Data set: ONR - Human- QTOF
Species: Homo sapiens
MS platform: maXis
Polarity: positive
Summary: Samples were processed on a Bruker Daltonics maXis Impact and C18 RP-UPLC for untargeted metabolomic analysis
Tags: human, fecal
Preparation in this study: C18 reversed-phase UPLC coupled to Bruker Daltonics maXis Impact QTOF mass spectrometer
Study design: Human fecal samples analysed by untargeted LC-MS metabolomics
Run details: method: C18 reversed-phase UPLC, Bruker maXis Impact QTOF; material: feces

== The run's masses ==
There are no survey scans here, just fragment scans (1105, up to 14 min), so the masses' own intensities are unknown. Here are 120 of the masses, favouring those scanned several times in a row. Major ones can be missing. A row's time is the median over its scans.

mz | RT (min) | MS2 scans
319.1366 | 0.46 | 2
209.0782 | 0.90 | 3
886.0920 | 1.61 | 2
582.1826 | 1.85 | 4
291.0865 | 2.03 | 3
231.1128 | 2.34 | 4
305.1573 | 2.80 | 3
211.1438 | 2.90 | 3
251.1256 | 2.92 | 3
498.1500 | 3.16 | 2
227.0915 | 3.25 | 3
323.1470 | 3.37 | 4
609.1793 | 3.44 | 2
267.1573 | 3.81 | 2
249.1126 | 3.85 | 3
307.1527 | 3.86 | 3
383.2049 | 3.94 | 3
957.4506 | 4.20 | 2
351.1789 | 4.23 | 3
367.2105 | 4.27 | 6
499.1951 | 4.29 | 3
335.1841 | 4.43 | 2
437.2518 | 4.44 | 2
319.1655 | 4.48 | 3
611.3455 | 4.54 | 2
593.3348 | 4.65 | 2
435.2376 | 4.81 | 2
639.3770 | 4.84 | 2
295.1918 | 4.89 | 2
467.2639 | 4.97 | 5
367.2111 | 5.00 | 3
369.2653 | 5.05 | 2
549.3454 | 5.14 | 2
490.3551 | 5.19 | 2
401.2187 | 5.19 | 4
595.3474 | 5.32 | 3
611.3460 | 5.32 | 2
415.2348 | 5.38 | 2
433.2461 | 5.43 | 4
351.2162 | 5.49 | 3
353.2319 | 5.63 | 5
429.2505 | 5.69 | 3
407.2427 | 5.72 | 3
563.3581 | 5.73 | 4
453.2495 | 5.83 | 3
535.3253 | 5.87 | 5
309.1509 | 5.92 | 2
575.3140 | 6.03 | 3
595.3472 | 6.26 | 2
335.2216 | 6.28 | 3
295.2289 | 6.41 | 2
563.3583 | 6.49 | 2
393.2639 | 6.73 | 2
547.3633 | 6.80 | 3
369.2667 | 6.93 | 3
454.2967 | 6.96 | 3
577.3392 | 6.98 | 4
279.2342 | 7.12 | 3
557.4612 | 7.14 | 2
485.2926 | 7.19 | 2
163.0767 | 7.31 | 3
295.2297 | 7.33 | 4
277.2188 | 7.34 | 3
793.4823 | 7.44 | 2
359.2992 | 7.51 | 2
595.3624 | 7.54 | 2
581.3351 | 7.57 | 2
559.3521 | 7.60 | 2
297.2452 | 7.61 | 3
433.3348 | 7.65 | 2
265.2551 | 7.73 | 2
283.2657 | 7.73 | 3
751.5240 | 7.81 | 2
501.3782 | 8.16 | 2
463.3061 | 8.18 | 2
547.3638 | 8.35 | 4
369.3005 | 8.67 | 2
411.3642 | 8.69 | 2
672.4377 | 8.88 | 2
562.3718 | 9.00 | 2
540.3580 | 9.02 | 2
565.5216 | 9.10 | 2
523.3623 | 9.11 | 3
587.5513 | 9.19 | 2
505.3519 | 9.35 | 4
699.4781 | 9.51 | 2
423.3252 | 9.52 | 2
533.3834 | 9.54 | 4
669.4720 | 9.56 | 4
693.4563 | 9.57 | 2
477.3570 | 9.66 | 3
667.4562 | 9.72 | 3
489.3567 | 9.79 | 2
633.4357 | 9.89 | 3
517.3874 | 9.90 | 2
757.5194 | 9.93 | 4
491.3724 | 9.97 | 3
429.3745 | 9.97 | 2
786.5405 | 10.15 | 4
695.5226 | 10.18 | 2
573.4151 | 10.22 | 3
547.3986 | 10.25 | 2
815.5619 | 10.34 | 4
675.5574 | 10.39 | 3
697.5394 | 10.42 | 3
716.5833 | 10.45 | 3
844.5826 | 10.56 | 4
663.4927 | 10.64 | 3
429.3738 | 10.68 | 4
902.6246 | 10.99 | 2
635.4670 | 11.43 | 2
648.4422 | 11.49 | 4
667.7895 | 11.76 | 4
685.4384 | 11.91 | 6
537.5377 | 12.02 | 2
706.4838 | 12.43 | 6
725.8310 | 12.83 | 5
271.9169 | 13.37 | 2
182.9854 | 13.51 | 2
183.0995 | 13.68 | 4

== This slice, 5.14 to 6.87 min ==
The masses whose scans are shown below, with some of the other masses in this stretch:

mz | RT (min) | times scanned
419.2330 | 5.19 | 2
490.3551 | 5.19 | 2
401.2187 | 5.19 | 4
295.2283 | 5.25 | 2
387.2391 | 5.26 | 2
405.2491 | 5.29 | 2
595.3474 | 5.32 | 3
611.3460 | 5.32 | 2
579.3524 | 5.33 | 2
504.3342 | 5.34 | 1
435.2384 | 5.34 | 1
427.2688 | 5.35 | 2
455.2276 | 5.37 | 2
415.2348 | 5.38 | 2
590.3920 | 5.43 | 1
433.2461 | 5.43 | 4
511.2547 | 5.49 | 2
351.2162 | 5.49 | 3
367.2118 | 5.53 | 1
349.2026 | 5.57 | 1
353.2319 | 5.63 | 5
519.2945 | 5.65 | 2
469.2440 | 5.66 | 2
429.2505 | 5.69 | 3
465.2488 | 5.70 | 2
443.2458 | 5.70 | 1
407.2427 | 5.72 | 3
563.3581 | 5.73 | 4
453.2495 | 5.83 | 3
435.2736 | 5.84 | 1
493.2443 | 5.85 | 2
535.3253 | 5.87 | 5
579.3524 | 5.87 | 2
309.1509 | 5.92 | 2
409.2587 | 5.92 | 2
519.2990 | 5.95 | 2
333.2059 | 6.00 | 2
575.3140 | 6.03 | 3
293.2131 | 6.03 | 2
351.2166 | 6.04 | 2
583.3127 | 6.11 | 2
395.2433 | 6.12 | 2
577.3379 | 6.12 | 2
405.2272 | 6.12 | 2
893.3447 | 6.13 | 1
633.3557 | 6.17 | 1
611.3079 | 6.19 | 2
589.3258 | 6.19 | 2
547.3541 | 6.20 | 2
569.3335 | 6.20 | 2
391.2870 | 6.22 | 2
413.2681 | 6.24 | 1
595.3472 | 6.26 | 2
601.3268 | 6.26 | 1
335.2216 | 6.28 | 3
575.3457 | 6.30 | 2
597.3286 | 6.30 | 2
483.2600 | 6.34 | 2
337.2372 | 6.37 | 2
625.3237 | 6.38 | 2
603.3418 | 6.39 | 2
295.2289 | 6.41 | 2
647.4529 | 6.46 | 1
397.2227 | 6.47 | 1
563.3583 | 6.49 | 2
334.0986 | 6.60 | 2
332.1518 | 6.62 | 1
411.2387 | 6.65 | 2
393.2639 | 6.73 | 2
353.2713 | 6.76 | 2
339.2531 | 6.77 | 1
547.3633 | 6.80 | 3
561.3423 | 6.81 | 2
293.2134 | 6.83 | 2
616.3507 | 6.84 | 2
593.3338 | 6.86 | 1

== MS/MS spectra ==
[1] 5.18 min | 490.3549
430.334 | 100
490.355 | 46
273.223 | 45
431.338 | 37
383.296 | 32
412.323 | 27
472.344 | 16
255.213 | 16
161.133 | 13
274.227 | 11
C29H48NO5+; most likely C29H47NO5 as [M+H]+. No structure assigned. Class: Steroids and steroid derivatives.
Chance of each structure for C29H47NO5 [M+H]+:
- CC(=O)OC1CC(CO)CNC12OC1CC3C4CCC5CC(O)CCC5(C)C4CCC3(C)C1C2C (in silico): 0.15
- CC(=O)OC1CCC2(C)C(CCC3C2CCC2(C)C3CC3OC4(NCC(CO)CC4O)C(C)C32)C1 (in silico): 0.03
- none of these: 0.82
Fragment ions:
- 490.355 C29H48NO5+ (precursor)
- 472.344 C29H46NO4+ (loss of H2O)
- 430.334 C27H44NO3+ (loss of C2H4O2)
- 412.323 C27H42NO2+ (loss of C2H6O3)
- 383.296 C26H39O2+
- 273.223 C19H29O+
- 255.213 C19H27+
- 161.133 C12H17+

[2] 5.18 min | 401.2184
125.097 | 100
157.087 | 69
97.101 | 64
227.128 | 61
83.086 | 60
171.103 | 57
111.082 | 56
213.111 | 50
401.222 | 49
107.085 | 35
Composition C20H33O8+; not identified further.
Fragment ions:
- 401.222 C20H33O8+ (precursor)
- 227.128 C12H19O4+
- 213.111 C11H17O4+
- 171.103 C9H15O3+
- 157.087 C8H13O3+
- 125.097 C8H13O+
- 111.082 C7H11O+
- 107.085 C8H11+
- 97.101 C7H13+
- 83.086 C6H11+

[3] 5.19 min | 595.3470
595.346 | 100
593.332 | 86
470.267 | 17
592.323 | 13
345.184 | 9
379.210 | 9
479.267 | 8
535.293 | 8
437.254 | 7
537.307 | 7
Best ion formula, uncertain: C30H52NaO10+.

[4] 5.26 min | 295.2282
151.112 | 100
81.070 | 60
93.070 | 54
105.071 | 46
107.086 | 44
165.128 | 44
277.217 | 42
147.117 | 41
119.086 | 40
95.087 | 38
Composition C18H31O3+; not identified further.
Fragment ions:
- 277.217 C18H29O2+ (loss of H2O)
- 165.128 C11H17O+
- 151.112 C10H15O+
- 147.117 C11H15+
- 119.086 C9H11+
- 107.086 C8H11+
- 105.071 C8H9+
- 95.087 C7H11+
- 93.070 C7H9+
- 81.070 C6H9+

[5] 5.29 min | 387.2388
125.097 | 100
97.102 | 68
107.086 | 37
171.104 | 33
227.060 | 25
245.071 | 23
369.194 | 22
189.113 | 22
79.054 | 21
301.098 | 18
Composition C20H35O7+; not identified further.
Fragment ions:
- 189.113 C9H17O4+
- 171.104 C9H15O3+
- 125.097 C8H13O+
- 107.086 C8H11+
- 97.102 C7H13+
- 79.054 C6H7+

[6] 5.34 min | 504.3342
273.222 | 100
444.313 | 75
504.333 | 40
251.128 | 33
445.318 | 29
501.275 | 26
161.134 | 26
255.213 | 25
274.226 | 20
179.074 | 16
C29H46NO6+; most likely C29H45NO6 as [M+H]+. No structure assigned. Class: Steroids and steroid derivatives.
Chance of each structure for C29H45NO6 [M+H]+:
- CC(=O)OC1CC(C(=O)O)CNC12OC1CC3C4CCC5CC(O)CCC5(C)C4CCC3(C)C1C2C (in silico): 0.11
- none of these: 0.89
Fragment ions:
- 504.333 C29H46NO6+ (precursor)
- 444.313 C27H42NO4+ (loss of C2H4O2)
- 273.222 C19H29O+
- 255.213 C19H27+
- 251.128 C14H19O4+
- 161.134 C12H17+

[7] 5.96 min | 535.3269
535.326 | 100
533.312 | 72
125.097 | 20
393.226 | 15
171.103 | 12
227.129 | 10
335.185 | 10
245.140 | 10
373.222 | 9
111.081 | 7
Ranked ion formulas (unconfirmed): C30H47O8+ 0.56; C25H47N2O10+ 0.14. Assuming C30H47O8+: peaks explained: 393.226 C22H33O6+, 373.222 C19H33O7+, 335.185 C19H27O5+, 245.140 C12H21O5+, 227.129 C12H19O4+, 171.103 C9H15O3+, 125.097 C8H13O+, 111.081 C7H11O+.

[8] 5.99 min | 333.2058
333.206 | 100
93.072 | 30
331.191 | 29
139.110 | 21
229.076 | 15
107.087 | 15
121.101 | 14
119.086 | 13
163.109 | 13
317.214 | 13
Best ion formula, uncertain: C20H29O4+. This ion alone may not settle the call.

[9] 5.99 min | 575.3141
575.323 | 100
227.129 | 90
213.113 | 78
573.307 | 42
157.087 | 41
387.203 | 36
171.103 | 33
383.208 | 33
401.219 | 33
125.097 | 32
Unassigned.

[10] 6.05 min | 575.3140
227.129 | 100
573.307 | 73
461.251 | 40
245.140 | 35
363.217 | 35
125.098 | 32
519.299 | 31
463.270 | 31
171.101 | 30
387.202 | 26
Best ion formula, uncertain: C28H47O12+.
Fragment ions:
- 463.270 C26H39O7+
- 461.251 C26H37O7+
- 387.202 C19H31O8+
- 363.217 C21H31O5+
- 245.140 C12H21O5+
- 227.129 C12H19O4+
- 171.101 C9H15O3+
- 125.098 C8H13O+

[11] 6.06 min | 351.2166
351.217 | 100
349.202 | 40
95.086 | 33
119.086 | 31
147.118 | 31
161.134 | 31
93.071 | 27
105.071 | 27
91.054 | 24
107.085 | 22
Best ion formula, uncertain: C20H31O5+.
Fragment ions:
- 351.217 C20H31O5+ (precursor)
- 161.134 C12H17+
- 147.118 C11H15+
- 119.086 C9H11+
- 107.085 C8H11+
- 105.071 C8H9+
- 95.086 C7H11+
- 93.071 C7H9+
- 91.054 C7H7+

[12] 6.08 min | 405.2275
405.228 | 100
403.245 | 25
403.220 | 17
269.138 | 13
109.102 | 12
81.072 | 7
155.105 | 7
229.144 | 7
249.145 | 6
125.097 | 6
Fragments with one fitting formula: 81.072 C6H9+.

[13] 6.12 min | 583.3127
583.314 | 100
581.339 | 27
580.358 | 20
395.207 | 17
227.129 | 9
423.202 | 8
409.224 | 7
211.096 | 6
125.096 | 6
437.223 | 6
Best ion formula, uncertain: C28H48NaO11+. This ion alone may not settle the call.
Fragment ions:
- 583.314 C28H48NaO11+ (precursor)
- 423.202 C20H32NaO8+

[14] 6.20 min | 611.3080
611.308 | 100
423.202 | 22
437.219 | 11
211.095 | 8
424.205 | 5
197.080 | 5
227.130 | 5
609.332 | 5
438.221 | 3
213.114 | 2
Best ion formula, uncertain: C29H48NaO12+.
Fragment ions:
- 611.308 C29H48NaO12+ (precursor)
- 227.130 C12H19O4+
- 213.114 C11H17O4+

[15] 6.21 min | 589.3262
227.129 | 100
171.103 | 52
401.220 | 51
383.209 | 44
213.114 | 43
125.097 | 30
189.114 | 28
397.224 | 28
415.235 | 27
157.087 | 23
Best ion formula, uncertain: C29H49O12+.
Fragment ions:
- 415.235 C21H35O8+
- 401.220 C20H33O8+
- 397.224 C21H33O7+
- 383.209 C20H31O7+
- 227.129 C12H19O4+
- 213.114 C11H17O4+
- 189.114 C9H17O4+
- 171.103 C9H15O3+
- 157.087 C8H13O3+
- 125.097 C8H13O+

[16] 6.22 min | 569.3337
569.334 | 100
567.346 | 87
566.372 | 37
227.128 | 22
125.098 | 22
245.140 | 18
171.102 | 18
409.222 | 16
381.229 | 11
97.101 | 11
C28H50NaO10+; most likely C28H50O10 as [M+Na]+. No structure assigned.
Fragment ions:
- 569.334 C28H50NaO10+ (precursor)
- 409.222 C20H34NaO7+
- 245.140 C12H21O5+
- 171.102 C9H15O3+
- 125.098 C8H13O+
- 97.101 C7H13+

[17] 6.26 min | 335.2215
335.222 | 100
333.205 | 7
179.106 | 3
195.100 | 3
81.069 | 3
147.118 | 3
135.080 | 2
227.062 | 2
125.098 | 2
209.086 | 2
Best ion formula, uncertain: C20H31O4+.
Chance of each structure for C20H32O5 [M+H-H2O]+:
- Thromboxane A2, CCCCCC(O)C=CC1OC2CC(O2)C1CC=CCCCC(=O)O: 0.25
- none of these: 0.75
Fragment ions:
- 335.222 C20H31O4+ (precursor)
- 195.100 C11H15O3+
- 179.106 C11H15O2+
- 147.118 C11H15+
- 135.080 C9H11O+
- 125.098 C8H13O+
- 81.069 C6H9+

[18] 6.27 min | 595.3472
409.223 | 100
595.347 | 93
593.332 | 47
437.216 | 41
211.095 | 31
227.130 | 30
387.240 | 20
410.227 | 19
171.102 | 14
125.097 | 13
Best ion formula, uncertain: C30H52NaO10+.
Fragment ions:
- 595.347 C30H52NaO10+ (precursor)
- 437.216 C21H34NaO8+
- 227.130 C12H19O4+
- 171.102 C9H15O3+
- 125.097 C8H13O+

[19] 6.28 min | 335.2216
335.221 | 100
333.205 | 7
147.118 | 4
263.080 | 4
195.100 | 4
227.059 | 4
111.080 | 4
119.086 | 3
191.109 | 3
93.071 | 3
Fragments with one fitting formula: 93.071 C7H9+.

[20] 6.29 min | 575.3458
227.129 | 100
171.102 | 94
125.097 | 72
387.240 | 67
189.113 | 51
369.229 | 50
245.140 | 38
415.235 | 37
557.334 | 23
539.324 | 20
Best ion formula, uncertain: C29H51O11+.
Fragment ions:
- 557.334 C29H49O10+ (loss of H2O)
- 539.324 C29H47O9+ (loss of 2 H2O)
- 415.235 C21H35O8+
- 387.240 C20H35O7+
- 369.229 C20H33O6+
- 245.140 C12H21O5+
- 227.129 C12H19O4+
- 189.113 C9H17O4+
- 171.102 C9H15O3+
- 125.097 C8H13O+

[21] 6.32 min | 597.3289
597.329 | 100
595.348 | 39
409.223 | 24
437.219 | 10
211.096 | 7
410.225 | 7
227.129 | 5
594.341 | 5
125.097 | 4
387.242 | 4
Composition C29H50NaO11+; not identified further. Class: Glycerolipids.
Fragment ions:
- 597.329 C29H50NaO11+ (precursor)
- 437.219 C21H34NaO8+
- 387.242 C20H35O7+
- 125.097 C8H13O+

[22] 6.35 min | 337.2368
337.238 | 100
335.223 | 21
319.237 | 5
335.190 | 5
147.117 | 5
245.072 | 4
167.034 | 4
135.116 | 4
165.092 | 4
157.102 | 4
Composition C18H34NaO4+; not identified further. This scan alone may not settle the call.

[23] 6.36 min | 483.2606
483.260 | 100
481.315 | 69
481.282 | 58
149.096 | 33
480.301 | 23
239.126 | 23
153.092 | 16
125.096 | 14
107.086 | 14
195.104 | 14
C23H40NaO9+; most likely C23H40O9 as [M+Na]+. No structure assigned. Class: Glycerolipids. This scan alone may not settle the call.
Fragment ions:
- 483.260 C23H40NaO9+ (precursor)
- 195.104 C11H15O3+
- 153.092 C9H13O2+
- 107.086 C8H11+

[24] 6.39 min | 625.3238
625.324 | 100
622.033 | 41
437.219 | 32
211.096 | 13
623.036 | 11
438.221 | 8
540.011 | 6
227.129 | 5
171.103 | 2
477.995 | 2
Composition C30H50NaO12+; not identified further.

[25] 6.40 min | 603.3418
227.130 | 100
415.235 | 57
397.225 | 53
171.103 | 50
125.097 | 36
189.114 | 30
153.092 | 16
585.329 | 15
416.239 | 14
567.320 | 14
Best ion formula, uncertain: C30H51O12+.
Fragment ions:
- 585.329 C30H49O11+ (loss of H2O)
- 567.320 C30H47O10+ (loss of 2 H2O)
- 415.235 C21H35O8+
- 397.225 C21H33O7+
- 227.130 C12H19O4+
- 189.114 C9H17O4+
- 171.103 C9H15O3+
- 153.092 C9H13O2+
- 125.097 C8H13O+

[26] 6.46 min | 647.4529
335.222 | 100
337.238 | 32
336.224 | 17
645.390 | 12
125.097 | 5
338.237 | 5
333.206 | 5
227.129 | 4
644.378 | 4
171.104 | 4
Best ion formula, uncertain: C36H64NaO8+.
Fragment ions:
- 125.097 C8H13O+

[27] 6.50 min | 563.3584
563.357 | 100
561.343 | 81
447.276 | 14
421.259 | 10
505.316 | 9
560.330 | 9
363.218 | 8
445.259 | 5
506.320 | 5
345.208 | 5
Ranked ion formulas (unconfirmed): C30H52NaO8+ 0.18.

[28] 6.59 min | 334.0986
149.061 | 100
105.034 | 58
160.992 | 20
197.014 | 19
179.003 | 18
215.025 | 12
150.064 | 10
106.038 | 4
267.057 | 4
Unknown.

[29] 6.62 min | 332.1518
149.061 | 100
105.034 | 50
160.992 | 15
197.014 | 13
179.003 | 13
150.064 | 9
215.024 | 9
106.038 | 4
Best structure, with high confidence: Diethylene glycol dibenzoate, O=C(OCCOCCOC(=O)c1ccccc1)c1ccccc1 (C18H18O5, [M+NH4]+). Class: Benzene and substituted derivatives.
Chance of each structure for C18H18O5 [M+NH4]+:
- Diethylene glycol dibenzoate, O=C(OCCOCCOC(=O)c1ccccc1)c1ccccc1: 0.93
- none of these: 0.07
Fragment ions:
- 149.061 C9H9O2+ (*CCOC(=O)c1ccccc1)
- 105.034 C7H5O+ benzoyl

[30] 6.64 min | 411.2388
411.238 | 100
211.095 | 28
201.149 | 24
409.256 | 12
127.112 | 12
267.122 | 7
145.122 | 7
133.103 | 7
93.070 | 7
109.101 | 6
Best ion formula, uncertain: C20H36NaO7+.
Fragment ions:
- 411.238 C20H36NaO7+ (precursor)
- 267.122 C12H20NaO5+
- 201.149 C11H21O3+
- 145.122 C8H17O2+
- 133.103 C10H13+
- 127.112 C8H15O+
- 109.101 C8H13+
- 93.070 C7H9+

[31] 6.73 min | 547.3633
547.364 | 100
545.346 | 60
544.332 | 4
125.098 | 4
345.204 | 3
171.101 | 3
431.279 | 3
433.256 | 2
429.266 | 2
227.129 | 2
Ranked ion formulas (unconfirmed): C32H51O7+ 0.63; C30H52NaO7+ 0.23. Assuming C32H51O7+: fragments: 433.256 C25H37O6+, 431.279 C26H39O5+, 429.266 C26H37O5+, 345.204 C21H29O4+, 171.101 C9H15O3+, 125.098 C8H13O+.

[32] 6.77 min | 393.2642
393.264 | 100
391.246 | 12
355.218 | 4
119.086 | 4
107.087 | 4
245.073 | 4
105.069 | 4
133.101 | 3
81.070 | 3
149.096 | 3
Best ion formula, uncertain: C23H37O5+.
Fragment ions:
- 393.264 C23H37O5+ (precursor)
- 149.096 C10H13O+
- 133.101 C10H13+
- 119.086 C9H11+
- 107.087 C8H11+
- 105.069 C8H9+
- 81.070 C6H9+

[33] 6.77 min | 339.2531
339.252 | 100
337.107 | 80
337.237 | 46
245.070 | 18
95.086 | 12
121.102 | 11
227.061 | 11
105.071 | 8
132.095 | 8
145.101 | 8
Fragments with one fitting formula: 121.102 C9H13+, 95.086 C7H11+.

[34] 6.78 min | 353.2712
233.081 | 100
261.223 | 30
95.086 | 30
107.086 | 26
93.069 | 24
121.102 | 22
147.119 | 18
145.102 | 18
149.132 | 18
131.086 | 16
Composition C21H37O4+; not identified further. Class: Fatty Acyls. This scan alone may not settle the call.
Fragment ions:
- 261.223 C18H29O+ (loss of C3H8O3)
- 149.132 C11H17+
- 147.119 C11H15+
- 145.102 C11H13+
- 131.086 C10H11+
- 121.102 C9H13+
- 107.086 C8H11+
- 95.086 C7H11+
- 93.069 C7H9+

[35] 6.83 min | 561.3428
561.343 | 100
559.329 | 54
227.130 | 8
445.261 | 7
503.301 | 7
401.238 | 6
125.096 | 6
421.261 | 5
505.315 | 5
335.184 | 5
Ranked ion formulas (unconfirmed): C32H49O8+ 0.69; C30H50NaO8+ 0.09. Assuming C32H49O8+: assigned product ions: 505.315 C29H45O7+, 503.301 C29H43O7+, 445.261 C26H37O6+, 421.261 C24H37O6+, 401.238 C24H33O5+, 335.184 C19H27O5+, 227.130 C12H19O4+, 125.096 C8H13O+.

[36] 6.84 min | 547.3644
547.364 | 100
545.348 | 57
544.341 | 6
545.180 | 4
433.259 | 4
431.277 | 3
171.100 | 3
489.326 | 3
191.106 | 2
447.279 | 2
Ranked ion formulas (unconfirmed): C32H51O7+ 0.38.

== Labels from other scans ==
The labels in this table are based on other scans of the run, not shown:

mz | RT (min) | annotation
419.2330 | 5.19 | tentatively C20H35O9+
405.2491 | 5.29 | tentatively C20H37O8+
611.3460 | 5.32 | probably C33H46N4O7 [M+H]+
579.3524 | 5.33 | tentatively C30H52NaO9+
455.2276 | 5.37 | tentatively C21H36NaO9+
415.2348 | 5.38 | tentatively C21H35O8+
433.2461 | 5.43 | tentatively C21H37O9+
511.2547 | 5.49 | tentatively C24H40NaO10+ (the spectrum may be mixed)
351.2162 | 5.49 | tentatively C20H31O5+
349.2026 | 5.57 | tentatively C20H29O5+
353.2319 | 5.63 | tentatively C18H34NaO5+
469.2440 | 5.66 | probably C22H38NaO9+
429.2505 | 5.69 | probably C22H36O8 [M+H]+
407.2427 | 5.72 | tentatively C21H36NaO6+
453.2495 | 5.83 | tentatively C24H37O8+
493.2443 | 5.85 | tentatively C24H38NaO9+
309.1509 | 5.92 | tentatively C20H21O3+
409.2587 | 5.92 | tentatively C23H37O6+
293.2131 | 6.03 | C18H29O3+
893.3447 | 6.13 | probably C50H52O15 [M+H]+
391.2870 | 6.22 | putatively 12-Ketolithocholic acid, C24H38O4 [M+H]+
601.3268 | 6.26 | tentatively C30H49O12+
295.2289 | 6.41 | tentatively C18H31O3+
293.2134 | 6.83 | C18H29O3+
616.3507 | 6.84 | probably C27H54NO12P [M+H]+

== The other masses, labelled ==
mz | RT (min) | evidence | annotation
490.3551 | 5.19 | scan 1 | probably C29H47NO5 [M+H]+
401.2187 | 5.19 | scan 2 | C20H33O8+
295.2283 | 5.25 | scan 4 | C18H31O3+
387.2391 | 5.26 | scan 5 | C20H35O7+
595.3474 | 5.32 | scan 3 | tentatively C30H52NaO10+
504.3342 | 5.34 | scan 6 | probably C29H45NO6 [M+H]+
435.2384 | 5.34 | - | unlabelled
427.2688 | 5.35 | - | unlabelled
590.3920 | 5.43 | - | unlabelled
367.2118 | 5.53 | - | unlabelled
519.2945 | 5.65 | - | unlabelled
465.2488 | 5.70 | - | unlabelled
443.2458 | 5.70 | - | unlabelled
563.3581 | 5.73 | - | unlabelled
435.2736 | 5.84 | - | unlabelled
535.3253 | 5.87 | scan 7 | unlabelled
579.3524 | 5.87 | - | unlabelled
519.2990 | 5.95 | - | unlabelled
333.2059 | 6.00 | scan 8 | tentatively C20H29O4+
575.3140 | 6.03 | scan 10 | tentatively C28H47O12+
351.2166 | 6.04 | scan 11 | tentatively C20H31O5+
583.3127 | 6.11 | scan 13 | tentatively C28H48NaO11+
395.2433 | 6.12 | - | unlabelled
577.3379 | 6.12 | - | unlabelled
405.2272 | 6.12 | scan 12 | unlabelled
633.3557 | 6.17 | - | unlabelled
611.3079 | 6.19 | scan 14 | tentatively C29H48NaO12+
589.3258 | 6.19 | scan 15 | tentatively C29H49O12+
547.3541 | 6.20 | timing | probably [M+H]+ of the molecule that gives 569.3335 (C28H50O10)
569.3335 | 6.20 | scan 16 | probably C28H50O10 [M+Na]+
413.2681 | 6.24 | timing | probably [M+Na]+ of the molecule that gives 391.2870 (putatively 12-Ketolithocholic acid)
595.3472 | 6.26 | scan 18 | tentatively C30H52NaO10+
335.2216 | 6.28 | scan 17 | tentatively C20H31O4+
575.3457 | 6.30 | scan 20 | tentatively C29H51O11+
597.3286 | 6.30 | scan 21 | C29H50NaO11+
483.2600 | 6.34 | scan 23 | probably C23H40O9 [M+Na]+
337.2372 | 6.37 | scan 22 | probably C18H34NaO4+
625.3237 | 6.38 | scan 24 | probably C30H50NaO12+
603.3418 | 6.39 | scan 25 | tentatively C30H51O12+
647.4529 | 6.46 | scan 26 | tentatively C36H64NaO8+
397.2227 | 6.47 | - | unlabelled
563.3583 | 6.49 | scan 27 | unlabelled
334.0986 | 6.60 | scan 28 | unlabelled
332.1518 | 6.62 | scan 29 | Diethylene glycol dibenzoate, C18H18O5 [M+NH4]+, usually a lab contaminant
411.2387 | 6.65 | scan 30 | tentatively C20H36NaO7+
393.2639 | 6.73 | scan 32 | tentatively C23H37O5+
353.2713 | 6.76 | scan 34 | probably C21H37O4+
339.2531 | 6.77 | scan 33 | unlabelled
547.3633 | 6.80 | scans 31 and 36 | unlabelled
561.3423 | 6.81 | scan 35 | unlabelled
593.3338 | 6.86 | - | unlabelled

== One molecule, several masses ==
- At 6.20 min, 2 masses probably come from one molecule, C28H50O10: 569.3335 [M+Na]+ and 547.3541 [M+H]+.
- At 6.22 min, 2 masses probably come from one molecule, putatively 12-Ketolithocholic acid (C24H38O4): 391.2870 [M+H]+ and 413.2681 [M+Na]+.